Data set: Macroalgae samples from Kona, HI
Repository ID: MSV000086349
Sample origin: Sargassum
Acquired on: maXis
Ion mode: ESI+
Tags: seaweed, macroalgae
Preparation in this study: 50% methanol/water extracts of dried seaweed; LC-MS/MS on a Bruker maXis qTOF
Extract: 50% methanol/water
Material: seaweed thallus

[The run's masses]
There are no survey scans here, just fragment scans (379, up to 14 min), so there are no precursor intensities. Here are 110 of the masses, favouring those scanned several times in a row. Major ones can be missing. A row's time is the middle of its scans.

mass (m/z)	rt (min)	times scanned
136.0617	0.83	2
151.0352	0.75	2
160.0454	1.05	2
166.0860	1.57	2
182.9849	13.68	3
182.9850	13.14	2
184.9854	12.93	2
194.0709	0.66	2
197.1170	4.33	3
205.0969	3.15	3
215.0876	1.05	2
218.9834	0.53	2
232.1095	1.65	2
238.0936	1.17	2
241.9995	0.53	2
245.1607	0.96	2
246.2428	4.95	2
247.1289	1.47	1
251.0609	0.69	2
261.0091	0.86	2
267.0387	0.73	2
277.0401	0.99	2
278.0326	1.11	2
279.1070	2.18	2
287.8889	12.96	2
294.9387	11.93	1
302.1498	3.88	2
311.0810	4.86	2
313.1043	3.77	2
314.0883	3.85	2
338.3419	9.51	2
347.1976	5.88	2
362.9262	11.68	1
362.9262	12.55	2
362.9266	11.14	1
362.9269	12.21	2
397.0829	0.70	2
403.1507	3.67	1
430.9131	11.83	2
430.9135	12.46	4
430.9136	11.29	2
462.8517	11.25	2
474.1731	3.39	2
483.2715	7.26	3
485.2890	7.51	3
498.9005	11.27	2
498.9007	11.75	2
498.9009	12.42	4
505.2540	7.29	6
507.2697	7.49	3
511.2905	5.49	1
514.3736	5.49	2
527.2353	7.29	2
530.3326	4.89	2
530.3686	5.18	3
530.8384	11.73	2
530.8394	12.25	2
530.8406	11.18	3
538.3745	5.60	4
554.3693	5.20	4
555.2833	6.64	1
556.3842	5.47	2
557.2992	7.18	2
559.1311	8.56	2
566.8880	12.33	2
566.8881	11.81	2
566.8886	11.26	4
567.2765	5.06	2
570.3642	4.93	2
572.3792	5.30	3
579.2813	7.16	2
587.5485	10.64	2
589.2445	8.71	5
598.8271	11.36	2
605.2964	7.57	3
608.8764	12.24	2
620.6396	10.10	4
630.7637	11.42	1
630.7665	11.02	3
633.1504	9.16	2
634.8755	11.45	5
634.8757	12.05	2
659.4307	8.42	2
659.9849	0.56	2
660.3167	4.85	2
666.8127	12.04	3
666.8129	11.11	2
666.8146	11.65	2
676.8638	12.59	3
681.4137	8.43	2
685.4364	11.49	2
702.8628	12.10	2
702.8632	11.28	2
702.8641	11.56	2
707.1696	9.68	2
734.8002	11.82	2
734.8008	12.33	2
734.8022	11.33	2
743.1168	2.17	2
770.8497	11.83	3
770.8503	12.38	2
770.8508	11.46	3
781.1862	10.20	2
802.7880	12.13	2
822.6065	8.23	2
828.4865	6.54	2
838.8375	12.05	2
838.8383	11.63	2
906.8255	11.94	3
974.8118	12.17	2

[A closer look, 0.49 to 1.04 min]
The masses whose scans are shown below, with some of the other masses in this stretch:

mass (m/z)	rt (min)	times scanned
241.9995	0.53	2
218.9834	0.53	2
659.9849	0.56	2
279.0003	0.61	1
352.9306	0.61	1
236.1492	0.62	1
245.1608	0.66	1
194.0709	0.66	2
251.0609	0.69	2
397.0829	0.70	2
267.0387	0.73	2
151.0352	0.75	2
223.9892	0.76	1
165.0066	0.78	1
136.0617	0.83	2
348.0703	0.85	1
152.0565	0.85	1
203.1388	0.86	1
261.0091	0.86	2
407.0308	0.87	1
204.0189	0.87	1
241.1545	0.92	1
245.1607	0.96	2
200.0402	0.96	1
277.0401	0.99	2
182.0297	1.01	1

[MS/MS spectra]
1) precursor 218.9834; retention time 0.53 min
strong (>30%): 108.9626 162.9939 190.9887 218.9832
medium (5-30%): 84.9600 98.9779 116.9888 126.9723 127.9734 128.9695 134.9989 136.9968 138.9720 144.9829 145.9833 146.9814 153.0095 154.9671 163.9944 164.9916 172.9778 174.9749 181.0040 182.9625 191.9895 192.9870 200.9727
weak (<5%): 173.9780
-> Reads as inorganic or metal-containing ion.

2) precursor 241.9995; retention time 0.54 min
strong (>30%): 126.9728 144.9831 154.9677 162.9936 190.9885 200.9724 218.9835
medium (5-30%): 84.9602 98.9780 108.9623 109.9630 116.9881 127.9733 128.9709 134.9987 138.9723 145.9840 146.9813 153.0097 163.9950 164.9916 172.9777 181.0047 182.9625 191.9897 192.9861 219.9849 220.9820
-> Reads as inorganic or metal-containing ion.

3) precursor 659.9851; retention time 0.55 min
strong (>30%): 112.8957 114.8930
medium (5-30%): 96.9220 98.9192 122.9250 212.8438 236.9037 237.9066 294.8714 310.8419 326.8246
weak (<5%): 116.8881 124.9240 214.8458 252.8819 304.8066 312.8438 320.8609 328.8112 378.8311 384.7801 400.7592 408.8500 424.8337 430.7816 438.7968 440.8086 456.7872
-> Reads as inorganic or metal-containing ion.

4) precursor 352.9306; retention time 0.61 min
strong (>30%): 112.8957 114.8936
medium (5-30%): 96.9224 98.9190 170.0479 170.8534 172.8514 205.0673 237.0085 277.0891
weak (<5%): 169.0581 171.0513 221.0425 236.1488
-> Reads as inorganic or metal-containing ion.

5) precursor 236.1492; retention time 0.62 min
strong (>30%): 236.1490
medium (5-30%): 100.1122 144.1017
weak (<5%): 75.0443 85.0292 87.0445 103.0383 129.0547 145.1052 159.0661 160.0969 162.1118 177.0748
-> Best ion formula, uncertain: C10H22NO5+.
Peaks:
m/z 75.0443 C3H7O2+ (loss of C7H15NO3)
m/z 85.0292 C4H5O2+
m/z 87.0445 C4H7O2+ (loss of C6H15NO3)
m/z 100.1122 C6H14N+ (loss of C4H8O5)
m/z 103.0383 C4H7O3+ (loss of C6H15NO2)
m/z 129.0547 C6H9O3+
m/z 144.1017 C7H14NO2+ (loss of C3H8O3)
m/z 236.1490 C10H22NO5+ (precursor)
Candidates for C10H22NO5 [M]+, with the chance of each:
C[N+](C)(C)CC(O)CC(=O)OCC(O)CO (in silico), p=0.10
something else, p=0.90

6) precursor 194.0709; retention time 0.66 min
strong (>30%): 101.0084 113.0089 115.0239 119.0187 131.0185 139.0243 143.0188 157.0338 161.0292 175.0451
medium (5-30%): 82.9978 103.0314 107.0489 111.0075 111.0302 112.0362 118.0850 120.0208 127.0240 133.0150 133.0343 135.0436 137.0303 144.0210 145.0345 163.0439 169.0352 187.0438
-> Unknown.

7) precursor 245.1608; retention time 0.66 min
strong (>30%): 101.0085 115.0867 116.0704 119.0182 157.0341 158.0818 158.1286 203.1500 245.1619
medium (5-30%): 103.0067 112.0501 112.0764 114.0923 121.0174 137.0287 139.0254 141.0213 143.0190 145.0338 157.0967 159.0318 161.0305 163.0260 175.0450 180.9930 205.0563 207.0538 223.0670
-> Mass differences fit C2H2O to 203.1500. By mass alone: 158.1286 C7H16N3O+, 158.0818 C7H12NO3+, 116.0704 C5H10NO2+, 115.0867 C5H11N2O+, 112.0501 C4H6N3O+.

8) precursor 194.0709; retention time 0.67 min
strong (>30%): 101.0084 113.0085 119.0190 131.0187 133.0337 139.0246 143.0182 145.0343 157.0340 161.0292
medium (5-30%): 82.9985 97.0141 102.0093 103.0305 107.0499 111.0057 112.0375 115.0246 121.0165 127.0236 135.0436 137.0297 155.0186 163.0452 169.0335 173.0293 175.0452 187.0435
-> Not annotated.

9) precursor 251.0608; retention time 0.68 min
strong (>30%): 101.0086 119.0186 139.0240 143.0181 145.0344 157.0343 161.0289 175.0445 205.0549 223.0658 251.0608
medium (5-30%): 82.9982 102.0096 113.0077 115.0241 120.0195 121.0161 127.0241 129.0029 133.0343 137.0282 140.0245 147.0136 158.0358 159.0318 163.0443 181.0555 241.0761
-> Mass differences fit CO to 223.0658, CH2O2 to 205.0549, C5H8O4 to 119.0186.

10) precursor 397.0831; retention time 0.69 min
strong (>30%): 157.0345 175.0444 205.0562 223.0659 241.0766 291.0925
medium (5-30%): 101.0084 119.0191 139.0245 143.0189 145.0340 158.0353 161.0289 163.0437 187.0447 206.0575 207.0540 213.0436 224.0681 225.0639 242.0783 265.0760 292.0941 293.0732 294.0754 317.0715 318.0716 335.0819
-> Tentative formulas, best first: C18H16F3N2O3S+ 0.51. The first would be C18H15F3N2O3S as [M+H]+. Assuming C18H16F3N2O3S+: assigned ions: 335.0819 C17H14F3N2S+, 317.0715 C16H11F2N2O3+, 265.0760 C16H10FN2O+, 225.0639 C11H8F3N2+, 223.0659 C14H8FN2+, 205.0562 C11H7F2N2+.

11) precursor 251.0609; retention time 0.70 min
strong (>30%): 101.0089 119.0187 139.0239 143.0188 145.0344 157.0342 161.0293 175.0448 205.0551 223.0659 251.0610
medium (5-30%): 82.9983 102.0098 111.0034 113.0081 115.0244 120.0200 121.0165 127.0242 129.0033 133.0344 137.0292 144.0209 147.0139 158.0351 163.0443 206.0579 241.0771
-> Mass differences fit CO to 223.0659, CH2O2 to 205.0551, C5H8O4 to 119.0187.

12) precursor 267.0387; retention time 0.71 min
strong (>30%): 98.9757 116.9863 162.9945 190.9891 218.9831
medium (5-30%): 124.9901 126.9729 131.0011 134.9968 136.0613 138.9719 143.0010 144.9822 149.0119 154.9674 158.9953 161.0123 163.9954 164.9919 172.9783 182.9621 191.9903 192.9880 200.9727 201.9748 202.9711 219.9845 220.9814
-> Reads as inorganic or metal-containing ion.

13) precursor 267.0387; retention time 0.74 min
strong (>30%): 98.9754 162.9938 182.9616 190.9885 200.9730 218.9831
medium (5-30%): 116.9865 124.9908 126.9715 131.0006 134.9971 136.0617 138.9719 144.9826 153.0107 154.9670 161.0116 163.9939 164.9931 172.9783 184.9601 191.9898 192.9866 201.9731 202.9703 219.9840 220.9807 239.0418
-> Reads as inorganic or metal-containing ion.

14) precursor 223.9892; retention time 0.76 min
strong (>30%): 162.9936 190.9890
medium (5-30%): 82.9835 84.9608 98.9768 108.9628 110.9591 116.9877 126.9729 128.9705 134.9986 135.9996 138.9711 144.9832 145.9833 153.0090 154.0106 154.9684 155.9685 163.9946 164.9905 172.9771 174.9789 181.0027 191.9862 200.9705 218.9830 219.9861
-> Reads as inorganic or metal-containing ion.

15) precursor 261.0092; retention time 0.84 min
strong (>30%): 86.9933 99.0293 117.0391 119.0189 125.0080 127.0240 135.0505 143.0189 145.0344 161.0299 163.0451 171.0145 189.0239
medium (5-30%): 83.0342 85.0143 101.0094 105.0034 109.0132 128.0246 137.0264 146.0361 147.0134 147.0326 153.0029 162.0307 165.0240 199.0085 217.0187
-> Mass differences fit CO2 to 217.0187.

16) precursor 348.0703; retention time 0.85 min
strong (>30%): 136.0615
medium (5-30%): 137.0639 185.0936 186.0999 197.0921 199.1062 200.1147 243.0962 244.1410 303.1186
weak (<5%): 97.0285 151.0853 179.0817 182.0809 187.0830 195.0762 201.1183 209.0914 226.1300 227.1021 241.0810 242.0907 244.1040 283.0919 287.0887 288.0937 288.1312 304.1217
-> Tentatively adenosine 5'-monophosphate, Nc1ncnc2c1ncn2C1OC(COP(=O)(O)O)C(O)C1O or a related isomer (C10H14N5O7P, [M+H]+).
Peaks:
m/z 97.0285 C5H5O2+
m/z 136.0615 C5H6N5+
m/z 197.0921 C9H13N2O3+ (loss of CH2N3O4P)
m/z 200.1147 C7H14N5O2+ (loss of C3HO5P)
m/z 244.1040 C8H14N5O4+ (loss of C2HO3P)
Candidates for C10H14N5O7P [M+H]+, with the chance of each:
adenosine 5'-monophosphate, Nc1ncnc2c1ncn2C1OC(COP(=O)(O)O)C(O)C1O, p=0.28
2'-Adenylic acid, Nc1ncnc2c1ncn2C1OC(CO)C(O)C1OP(=O)(O)O, p=0.10
7-(5-O-phosphono-ribofuranosyl)-7H-purin-2-amine, N=c1nc2ncn(C3OC(COP(=O)(O)O)C(O)C3O)c2c[nH]1, p=0.05
Alpha-adenosine monophosphate, Nc1ncnc2ncn(C3OC(COP(=O)(O)O)C(O)C3O)c12, p=0.05
N=c1ncn(C2OC(COP(=O)(O)O)C(O)C2O)c2nc[nH]c12, p=0.04
something else, p=0.48

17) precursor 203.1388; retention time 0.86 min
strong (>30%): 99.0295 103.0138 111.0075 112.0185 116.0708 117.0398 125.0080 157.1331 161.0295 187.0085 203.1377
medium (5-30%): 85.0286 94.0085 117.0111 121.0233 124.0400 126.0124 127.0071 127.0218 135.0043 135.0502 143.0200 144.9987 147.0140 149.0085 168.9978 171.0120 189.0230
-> Ion C9H19N2O3+, likely [M+H]+ of C9H18N2O3; structure open. Some main peaks are unassigned, so the spectrum may be mixed.

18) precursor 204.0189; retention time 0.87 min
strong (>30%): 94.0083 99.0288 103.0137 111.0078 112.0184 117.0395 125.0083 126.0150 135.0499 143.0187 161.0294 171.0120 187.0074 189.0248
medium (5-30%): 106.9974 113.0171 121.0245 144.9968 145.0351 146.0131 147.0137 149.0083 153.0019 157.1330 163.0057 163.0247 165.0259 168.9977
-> By mass alone: 111.0078 C5H3O3+.

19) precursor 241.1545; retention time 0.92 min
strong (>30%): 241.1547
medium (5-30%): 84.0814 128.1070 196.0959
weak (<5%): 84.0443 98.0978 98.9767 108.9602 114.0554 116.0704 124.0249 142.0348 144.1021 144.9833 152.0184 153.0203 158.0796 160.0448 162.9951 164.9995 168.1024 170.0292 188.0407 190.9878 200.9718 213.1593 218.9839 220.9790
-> Best ion formula, uncertain: C12H21N2O3+.
Peaks:
m/z 84.0443 C4H6NO+ (loss of C8H15NO2)
m/z 84.0814 C5H10N+ (loss of C7H11NO3)
m/z 114.0554 C5H8NO2+ (loss of C7H13NO)
m/z 116.0704 C5H10NO2+ (loss of C7H11NO)
m/z 128.1070 C7H14NO+ (loss of C5H7NO2)
m/z 144.1021 C7H14NO2+ (loss of C5H7NO)
m/z 168.1024 C9H14NO2+ (loss of C3H7NO)
m/z 196.0959 C10H14NO3+ (loss of C2H7N)
m/z 213.1593 C11H21N2O2+ (loss of CO)
m/z 241.1547 C12H21N2O3+ (precursor)

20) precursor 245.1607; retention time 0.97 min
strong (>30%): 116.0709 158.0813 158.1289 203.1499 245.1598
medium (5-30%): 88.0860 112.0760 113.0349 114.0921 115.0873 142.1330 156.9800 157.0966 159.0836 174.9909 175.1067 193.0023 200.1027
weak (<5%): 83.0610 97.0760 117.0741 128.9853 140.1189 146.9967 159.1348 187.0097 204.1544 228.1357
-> Best ion formula, uncertain: C10H21N4O3+.
Peaks:
m/z 83.0610 C4H7N2+ (loss of C6H14N2O3)
m/z 88.0860 C3H10N3+ (loss of C7H11NO3)
m/z 112.0760 C6H10NO+ (loss of C4H11N3O2)
m/z 113.0349 C4H5N2O2+ (loss of C6H16N2O)
m/z 114.0921 C6H12NO+ (loss of C4H9N3O2)
m/z 115.0873 C5H11N2O+ (loss of C5H10N2O2)
m/z 116.0709 C5H10NO2+ (loss of C5H11N3O)
m/z 142.1330 C7H16N3+ (loss of C3H5NO3)
m/z 157.0966 C7H13N2O2+ (loss of C3H8N2O)
m/z 158.0813 C7H12NO3+ (loss of C3H9N3)
m/z 158.1289 C7H16N3O+ (loss of C3H5NO2)
m/z 175.1067 C7H15N2O3+ (loss of C3H6N2)
m/z 200.1027 C8H14N3O3+ (loss of C2H7N)
m/z 203.1499 C8H19N4O2+ (loss of C2H2O)
m/z 245.1598 C10H21N4O3+ (precursor)

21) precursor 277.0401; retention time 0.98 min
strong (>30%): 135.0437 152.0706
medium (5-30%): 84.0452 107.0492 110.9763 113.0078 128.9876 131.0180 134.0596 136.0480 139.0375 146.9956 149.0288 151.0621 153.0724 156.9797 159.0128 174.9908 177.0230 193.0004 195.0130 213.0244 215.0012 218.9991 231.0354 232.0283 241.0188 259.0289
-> Tentative formulas, best first: C9H14N2O4PS+ 0.08. Mass differences fit H2O to 259.0289, 2 H2O to 241.0188.

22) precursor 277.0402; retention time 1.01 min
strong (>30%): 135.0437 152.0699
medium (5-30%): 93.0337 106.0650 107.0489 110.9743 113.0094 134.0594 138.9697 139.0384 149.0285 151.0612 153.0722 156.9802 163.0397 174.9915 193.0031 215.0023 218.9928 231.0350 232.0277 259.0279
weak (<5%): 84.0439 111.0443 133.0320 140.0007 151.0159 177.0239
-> Tentative formulas, best first: C9H14N2O4PS+ 0.11. Mass differences fit CH2O2 to 231.0350. By mass alone: 151.0612 C6H7N4O+, 106.0650 C7H8N+.

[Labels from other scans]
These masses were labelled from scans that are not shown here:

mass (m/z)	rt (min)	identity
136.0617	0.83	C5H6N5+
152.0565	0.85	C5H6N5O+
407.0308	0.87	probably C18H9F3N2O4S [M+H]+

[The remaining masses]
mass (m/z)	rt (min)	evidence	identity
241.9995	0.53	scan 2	probably an inorganic or metal-containing ion
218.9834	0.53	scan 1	probably an inorganic or metal-containing ion
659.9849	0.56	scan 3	probably an inorganic or metal-containing ion
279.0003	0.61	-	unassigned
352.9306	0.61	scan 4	probably an inorganic or metal-containing ion
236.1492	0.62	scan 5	tentatively C10H22NO5+
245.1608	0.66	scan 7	unassigned
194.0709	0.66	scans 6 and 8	unassigned
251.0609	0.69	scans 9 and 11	unassigned
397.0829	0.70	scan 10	unassigned
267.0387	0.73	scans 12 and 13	probably an inorganic or metal-containing ion
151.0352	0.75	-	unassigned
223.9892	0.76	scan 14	probably an inorganic or metal-containing ion
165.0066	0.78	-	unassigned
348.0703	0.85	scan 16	tentatively adenosine 5'-monophosphate or an isomer, C10H14N5O7P [M+H]+
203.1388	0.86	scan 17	probably C9H18N2O3 [M+H]+ (the spectrum may be mixed)
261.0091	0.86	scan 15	unassigned
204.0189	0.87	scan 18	unassigned
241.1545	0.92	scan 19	tentatively C12H21N2O3+
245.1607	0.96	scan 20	tentatively C10H21N4O3+
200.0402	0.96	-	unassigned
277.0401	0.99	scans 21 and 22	unassigned
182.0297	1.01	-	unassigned